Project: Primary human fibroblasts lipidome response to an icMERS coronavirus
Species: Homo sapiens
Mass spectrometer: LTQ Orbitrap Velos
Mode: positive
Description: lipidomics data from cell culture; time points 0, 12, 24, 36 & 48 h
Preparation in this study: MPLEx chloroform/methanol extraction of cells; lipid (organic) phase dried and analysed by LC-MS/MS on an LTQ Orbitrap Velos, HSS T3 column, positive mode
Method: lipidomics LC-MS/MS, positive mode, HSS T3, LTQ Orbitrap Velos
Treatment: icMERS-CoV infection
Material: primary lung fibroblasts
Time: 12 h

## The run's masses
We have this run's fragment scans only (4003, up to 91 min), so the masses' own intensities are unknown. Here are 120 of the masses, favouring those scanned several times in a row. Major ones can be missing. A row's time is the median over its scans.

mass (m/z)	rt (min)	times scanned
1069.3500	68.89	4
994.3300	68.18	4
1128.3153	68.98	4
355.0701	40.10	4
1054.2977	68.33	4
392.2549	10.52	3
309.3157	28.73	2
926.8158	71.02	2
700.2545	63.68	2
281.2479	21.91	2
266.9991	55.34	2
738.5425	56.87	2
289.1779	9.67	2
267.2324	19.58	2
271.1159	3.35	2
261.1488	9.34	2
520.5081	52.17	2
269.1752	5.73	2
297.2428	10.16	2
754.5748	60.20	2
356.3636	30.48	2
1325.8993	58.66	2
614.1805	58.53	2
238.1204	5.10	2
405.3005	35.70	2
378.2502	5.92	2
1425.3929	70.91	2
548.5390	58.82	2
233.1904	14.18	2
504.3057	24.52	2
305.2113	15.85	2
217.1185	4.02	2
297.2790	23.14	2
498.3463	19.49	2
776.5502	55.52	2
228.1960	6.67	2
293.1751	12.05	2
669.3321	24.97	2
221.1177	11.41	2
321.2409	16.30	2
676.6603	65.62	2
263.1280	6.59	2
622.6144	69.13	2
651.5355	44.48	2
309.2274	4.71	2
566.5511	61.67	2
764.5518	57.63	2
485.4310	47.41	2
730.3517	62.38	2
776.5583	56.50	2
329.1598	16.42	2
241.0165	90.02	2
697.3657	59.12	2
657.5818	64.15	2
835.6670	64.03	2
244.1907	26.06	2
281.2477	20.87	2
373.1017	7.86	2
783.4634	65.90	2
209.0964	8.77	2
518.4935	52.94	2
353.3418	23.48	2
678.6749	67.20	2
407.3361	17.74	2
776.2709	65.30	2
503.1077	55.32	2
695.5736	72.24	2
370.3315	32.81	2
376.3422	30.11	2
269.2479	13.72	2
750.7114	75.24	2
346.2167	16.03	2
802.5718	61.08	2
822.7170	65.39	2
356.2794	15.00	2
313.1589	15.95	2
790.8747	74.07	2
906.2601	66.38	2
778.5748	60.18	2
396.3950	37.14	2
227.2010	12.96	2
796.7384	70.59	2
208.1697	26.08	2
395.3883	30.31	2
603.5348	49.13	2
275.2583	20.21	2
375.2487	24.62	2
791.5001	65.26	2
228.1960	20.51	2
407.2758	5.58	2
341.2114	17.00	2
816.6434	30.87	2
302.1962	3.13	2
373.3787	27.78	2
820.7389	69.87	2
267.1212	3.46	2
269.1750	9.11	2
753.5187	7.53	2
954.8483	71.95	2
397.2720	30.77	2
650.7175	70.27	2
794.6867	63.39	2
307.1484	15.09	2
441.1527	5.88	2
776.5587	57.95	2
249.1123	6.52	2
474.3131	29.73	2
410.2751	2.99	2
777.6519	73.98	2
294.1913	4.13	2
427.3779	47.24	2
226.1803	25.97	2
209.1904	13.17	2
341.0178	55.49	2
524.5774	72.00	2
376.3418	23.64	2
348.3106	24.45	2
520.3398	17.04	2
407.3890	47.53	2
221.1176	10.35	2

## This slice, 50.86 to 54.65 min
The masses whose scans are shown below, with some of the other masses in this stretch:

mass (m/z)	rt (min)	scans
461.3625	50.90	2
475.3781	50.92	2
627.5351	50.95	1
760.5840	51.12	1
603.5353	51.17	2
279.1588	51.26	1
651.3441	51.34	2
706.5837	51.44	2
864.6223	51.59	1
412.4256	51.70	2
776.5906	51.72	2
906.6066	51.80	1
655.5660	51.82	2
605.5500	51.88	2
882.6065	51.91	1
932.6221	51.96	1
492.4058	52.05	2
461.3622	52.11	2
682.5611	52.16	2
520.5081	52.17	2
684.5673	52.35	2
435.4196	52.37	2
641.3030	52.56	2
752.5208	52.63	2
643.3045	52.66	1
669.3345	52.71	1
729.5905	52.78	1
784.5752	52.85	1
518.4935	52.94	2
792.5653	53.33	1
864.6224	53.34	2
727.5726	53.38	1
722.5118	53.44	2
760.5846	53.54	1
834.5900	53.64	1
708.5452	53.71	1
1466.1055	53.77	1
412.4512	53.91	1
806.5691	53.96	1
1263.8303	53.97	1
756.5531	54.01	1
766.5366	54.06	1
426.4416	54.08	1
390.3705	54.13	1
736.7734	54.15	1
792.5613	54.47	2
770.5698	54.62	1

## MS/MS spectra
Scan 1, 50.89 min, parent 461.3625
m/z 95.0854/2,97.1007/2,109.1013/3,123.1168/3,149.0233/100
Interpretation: The ion is C29H49O4+. Estimated probability 0.98. Class: Benzene and substituted derivatives.
Fragment ions:
- m/z 149.0233 C8H5O3+

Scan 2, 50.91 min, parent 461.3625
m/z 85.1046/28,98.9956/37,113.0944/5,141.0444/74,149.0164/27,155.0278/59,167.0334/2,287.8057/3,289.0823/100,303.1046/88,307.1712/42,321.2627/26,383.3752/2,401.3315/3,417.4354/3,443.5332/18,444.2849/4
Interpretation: The ion is C29H49O4+. A better scan would help confirm this. Much of the strong signal is not assigned to this ion.

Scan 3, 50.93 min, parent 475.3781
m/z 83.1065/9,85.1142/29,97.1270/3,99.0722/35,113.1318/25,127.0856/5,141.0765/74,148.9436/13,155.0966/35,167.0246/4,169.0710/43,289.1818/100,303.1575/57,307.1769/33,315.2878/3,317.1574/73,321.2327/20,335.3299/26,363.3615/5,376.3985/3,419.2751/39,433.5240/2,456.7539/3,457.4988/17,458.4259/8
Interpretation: The ion is C30H51O4+. A better scan would help confirm this. Much of the strong signal is not assigned to this ion.

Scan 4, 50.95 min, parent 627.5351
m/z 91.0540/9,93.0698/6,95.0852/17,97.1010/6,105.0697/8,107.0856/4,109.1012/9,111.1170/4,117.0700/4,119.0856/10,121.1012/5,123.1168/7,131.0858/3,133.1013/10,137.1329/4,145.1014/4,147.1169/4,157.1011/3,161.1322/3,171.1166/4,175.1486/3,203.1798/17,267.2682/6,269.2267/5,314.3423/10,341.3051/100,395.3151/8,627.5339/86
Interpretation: Tentative composition C41H71O4+.
Fragment ions:
- m/z 91.0540 C7H7+
- m/z 93.0698 C7H9+
- m/z 95.0852 C7H11+
- m/z 97.1010 C7H13+
- m/z 105.0697 C8H9+
- m/z 107.0856 C8H11+
- m/z 109.1012 C8H13+
- m/z 119.0856 C9H11+
- m/z 121.1012 C9H13+
- m/z 123.1168 C9H15+
- m/z 133.1013 C10H13+
- m/z 203.1798 C15H23+
- m/z 267.2682 C18H35O+
- m/z 269.2267 C20H29+
- m/z 341.3051 C21H41O3+
- m/z 395.3151 C24H43O4+
- m/z 627.5339 precursor

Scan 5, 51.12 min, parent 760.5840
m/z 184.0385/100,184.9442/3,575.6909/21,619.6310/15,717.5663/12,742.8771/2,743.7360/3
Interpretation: Tentative composition C42H83NO8P+. Estimated probability 0.88. Class: Glycerophospholipids.
Fragment ions:
- m/z 184.0385 C11H6NO2+

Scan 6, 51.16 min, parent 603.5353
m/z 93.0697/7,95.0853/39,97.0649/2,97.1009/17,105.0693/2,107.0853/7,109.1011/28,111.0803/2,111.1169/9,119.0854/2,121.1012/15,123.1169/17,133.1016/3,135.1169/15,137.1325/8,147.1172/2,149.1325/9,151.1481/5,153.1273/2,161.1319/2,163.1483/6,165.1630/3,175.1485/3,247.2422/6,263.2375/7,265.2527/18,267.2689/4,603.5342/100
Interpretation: Ion C39H71O4+, likely [M+H-H2O]+ of C39H72O5; structure open. Estimated probability 0.90. Class: Glycerolipids.
Fragment ions:
- m/z 93.0697 C7H9+
- m/z 95.0853 C7H11+
- m/z 97.0649 C6H9O+
- m/z 97.1009 C7H13+
- m/z 105.0693 C8H9+
- m/z 107.0853 C8H11+
- m/z 109.1011 C8H13+
- m/z 111.0803 C7H11O+
- m/z 111.1169 C8H15+
- m/z 119.0854 C9H11+
- m/z 121.1012 C9H13+
- m/z 123.1169 C9H15+
- m/z 133.1016 C10H13+
- m/z 135.1169 C10H15+
- m/z 137.1325 C10H17+
- m/z 147.1172 C11H15+
- m/z 149.1325 C11H17+
- m/z 151.1481 C11H19+
- m/z 153.1273 C10H17O+
- m/z 161.1319 C12H17+
- m/z 163.1483 C12H19+
- m/z 165.1630 C12H21+
- m/z 175.1485 C13H19+
- m/z 247.2422 C18H31+
- m/z 263.2375 C18H31O+
- m/z 265.2527 C18H33O+
- m/z 267.2689 C18H35O+
- m/z 603.5342 precursor

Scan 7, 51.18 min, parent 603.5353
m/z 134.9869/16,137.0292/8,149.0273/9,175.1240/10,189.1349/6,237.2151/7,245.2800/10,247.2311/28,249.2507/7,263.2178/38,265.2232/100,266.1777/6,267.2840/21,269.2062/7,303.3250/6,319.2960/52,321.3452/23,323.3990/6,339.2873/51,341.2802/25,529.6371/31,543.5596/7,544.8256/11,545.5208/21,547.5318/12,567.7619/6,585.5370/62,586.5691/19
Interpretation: Tentative composition C39H71O4+. Much of the strong signal is not assigned to this ion.

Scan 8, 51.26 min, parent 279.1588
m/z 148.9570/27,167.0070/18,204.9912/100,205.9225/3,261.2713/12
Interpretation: The ion is C16H23O4+. A better scan would help confirm this. Much of the strong signal is not assigned to this ion.

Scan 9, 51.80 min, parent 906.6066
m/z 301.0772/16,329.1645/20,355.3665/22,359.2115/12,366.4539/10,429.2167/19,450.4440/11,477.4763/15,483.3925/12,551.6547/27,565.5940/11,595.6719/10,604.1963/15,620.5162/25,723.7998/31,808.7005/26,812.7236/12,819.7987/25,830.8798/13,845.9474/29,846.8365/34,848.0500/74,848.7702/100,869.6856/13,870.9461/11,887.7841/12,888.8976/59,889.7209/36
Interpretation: Tentative composition C47H89NO13P+. Another ion of the same compound would help confirm this. Much of the strong signal is not assigned to this ion.

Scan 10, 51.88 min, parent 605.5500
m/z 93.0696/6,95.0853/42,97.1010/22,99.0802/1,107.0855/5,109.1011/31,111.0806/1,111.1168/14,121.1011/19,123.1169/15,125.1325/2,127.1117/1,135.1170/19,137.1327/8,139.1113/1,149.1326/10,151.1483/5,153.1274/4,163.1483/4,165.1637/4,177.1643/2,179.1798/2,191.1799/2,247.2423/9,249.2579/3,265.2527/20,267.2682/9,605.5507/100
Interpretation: Ion C39H73O4+, likely [M+H-H2O]+ of C39H74O5; structure open. Estimated probability 0.95. Class: Glycerolipids.
Fragment ions:
- m/z 93.0696 C7H9+
- m/z 95.0853 C7H11+
- m/z 97.1010 C7H13+
- m/z 107.0855 C8H11+
- m/z 109.1011 C8H13+
- m/z 111.1168 C8H15+
- m/z 121.1011 C9H13+
- m/z 123.1169 C9H15+
- m/z 125.1325 C9H17+
- m/z 135.1170 C10H15+
- m/z 137.1327 C10H17+
- m/z 149.1326 C11H17+
- m/z 151.1483 C11H19+
- m/z 153.1274 C10H17O+
- m/z 163.1483 C12H19+
- m/z 165.1637 C12H21+
- m/z 177.1643 C13H21+
- m/z 247.2423 C18H31+
- m/z 249.2579 C18H33+
- m/z 265.2527 C18H33O+
- m/z 267.2682 C18H35O+
- m/z 605.5507 precursor

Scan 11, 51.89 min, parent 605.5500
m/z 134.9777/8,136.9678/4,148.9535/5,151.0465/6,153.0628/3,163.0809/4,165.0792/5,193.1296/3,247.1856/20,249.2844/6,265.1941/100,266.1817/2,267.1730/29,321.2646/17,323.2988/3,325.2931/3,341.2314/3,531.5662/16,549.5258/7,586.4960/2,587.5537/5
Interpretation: Tentative composition C39H73O4+. Estimated probability 0.58.
Fragment ions:
- m/z 265.1941 C20H25+
- m/z 549.5258 C36H69O3+ (C3H4O lost)

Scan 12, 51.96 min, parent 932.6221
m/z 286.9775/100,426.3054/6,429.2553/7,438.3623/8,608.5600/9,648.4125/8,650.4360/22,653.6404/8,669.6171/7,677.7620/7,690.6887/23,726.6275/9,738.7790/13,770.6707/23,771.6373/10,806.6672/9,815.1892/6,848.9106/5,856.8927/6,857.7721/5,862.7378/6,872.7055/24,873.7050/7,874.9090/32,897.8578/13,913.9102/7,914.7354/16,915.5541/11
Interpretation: Tentative composition C49H91NO13P+.

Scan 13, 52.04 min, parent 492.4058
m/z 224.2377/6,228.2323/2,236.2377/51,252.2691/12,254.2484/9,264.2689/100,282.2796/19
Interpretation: Tentative composition C30H54NO4+. Estimated probability 0.57.
Fragment ions:
- m/z 224.2377 C15H30N+
- m/z 236.2377 C16H30N+
- m/z 252.2691 C17H34N+
- m/z 254.2484 C16H32NO+
- m/z 264.2689 C18H34N+
- m/z 282.2796 C18H36NO+

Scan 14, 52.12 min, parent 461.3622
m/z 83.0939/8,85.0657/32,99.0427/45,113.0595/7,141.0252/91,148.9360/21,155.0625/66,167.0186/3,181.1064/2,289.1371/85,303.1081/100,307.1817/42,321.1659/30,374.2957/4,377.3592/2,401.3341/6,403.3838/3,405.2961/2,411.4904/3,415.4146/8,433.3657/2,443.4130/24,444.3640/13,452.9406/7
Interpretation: Tentative composition C29H49O4+. A better scan would help confirm this. Much of the strong signal is not assigned to this ion.

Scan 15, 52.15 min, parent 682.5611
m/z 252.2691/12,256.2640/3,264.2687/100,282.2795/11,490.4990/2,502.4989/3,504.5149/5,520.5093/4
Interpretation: A weak lead: HexCer 34:1;O2, C40H77NO8, [M+H-H2O]+. Estimated probability 0.53.
Fragment ions:
- m/z 252.2691 C17H34N+
- m/z 264.2687 C18H34N+
- m/z 282.2795 C18H36NO+
- m/z 504.5149 C34H66NO+ (C6H10O6 lost)

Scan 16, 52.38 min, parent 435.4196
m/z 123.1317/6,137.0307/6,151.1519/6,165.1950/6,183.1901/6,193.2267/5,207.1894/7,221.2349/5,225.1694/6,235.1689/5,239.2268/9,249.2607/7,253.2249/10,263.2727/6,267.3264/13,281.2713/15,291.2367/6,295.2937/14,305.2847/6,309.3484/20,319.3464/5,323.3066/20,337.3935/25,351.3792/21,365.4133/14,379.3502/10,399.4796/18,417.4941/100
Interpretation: The ion is C29H55O2+. A better scan would help confirm this. Much of the strong signal is not assigned to this ion.

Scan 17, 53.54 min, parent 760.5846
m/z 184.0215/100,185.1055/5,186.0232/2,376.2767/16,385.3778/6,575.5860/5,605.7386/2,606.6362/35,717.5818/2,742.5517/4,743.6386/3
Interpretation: Tentative composition C42H83NO8P+.

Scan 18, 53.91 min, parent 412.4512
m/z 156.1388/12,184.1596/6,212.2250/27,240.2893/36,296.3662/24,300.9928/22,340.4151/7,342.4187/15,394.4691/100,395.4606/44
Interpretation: Tentative composition C27H58NO+. A better scan would help confirm this.

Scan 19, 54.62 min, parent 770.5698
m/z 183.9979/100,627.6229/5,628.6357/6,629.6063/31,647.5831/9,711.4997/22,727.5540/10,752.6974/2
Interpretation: Tentative composition C43H81NO8P+. Much of the strong signal is not assigned to this ion.

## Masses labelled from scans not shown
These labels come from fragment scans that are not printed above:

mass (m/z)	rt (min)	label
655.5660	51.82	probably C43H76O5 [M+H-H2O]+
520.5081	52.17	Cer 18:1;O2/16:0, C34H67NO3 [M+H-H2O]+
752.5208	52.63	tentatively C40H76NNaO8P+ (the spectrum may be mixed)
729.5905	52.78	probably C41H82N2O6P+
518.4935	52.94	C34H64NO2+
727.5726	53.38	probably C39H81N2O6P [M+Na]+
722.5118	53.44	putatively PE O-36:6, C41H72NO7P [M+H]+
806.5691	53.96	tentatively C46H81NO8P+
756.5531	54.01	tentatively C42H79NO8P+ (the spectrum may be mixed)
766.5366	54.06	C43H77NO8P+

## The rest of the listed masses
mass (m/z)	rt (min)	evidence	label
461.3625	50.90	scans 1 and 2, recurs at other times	C29H49O4+ (perhaps background, or a peak's tail)
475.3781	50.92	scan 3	probably C30H51O4+ (the spectrum may be mixed)
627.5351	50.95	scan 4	tentatively C41H71O4+
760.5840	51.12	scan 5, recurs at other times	tentatively C42H83NO8P+ (perhaps background, or a peak's tail)
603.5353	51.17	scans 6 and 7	probably C39H72O5 [M+H-H2O]+
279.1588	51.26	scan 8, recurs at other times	probably C16H23O4+ (the spectrum may be mixed) (perhaps background, or a peak's tail)
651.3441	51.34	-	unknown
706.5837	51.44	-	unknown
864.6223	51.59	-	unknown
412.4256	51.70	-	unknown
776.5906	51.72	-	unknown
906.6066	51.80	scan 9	tentatively C47H89NO13P+ (the spectrum may be mixed)
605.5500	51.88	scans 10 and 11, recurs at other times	probably C39H74O5 [M+H-H2O]+ (perhaps background, or a peak's tail)
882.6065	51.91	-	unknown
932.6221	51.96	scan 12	tentatively C49H91NO13P+
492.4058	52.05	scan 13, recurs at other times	tentatively C30H54NO4+ (perhaps background, or a peak's tail)
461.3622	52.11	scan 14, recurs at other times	tentatively C29H49O4+ (the spectrum may be mixed) (perhaps background, or a peak's tail)
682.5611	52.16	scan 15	tentatively HexCer 34:1;O2, C40H77NO8 [M+H-H2O]+
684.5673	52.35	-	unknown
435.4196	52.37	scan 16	probably C29H55O2+ (the spectrum may be mixed)
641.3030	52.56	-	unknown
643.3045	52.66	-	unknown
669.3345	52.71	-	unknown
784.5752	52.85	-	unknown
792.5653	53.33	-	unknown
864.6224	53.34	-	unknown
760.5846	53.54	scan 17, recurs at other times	tentatively C42H83NO8P+ (perhaps background, or a peak's tail)
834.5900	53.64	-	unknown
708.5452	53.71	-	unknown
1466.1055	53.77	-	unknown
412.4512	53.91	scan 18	tentatively C27H58NO+
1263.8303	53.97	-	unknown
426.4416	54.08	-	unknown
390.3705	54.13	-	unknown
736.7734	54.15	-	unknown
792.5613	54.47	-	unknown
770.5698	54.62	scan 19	tentatively C43H81NO8P+ (the spectrum may be mixed)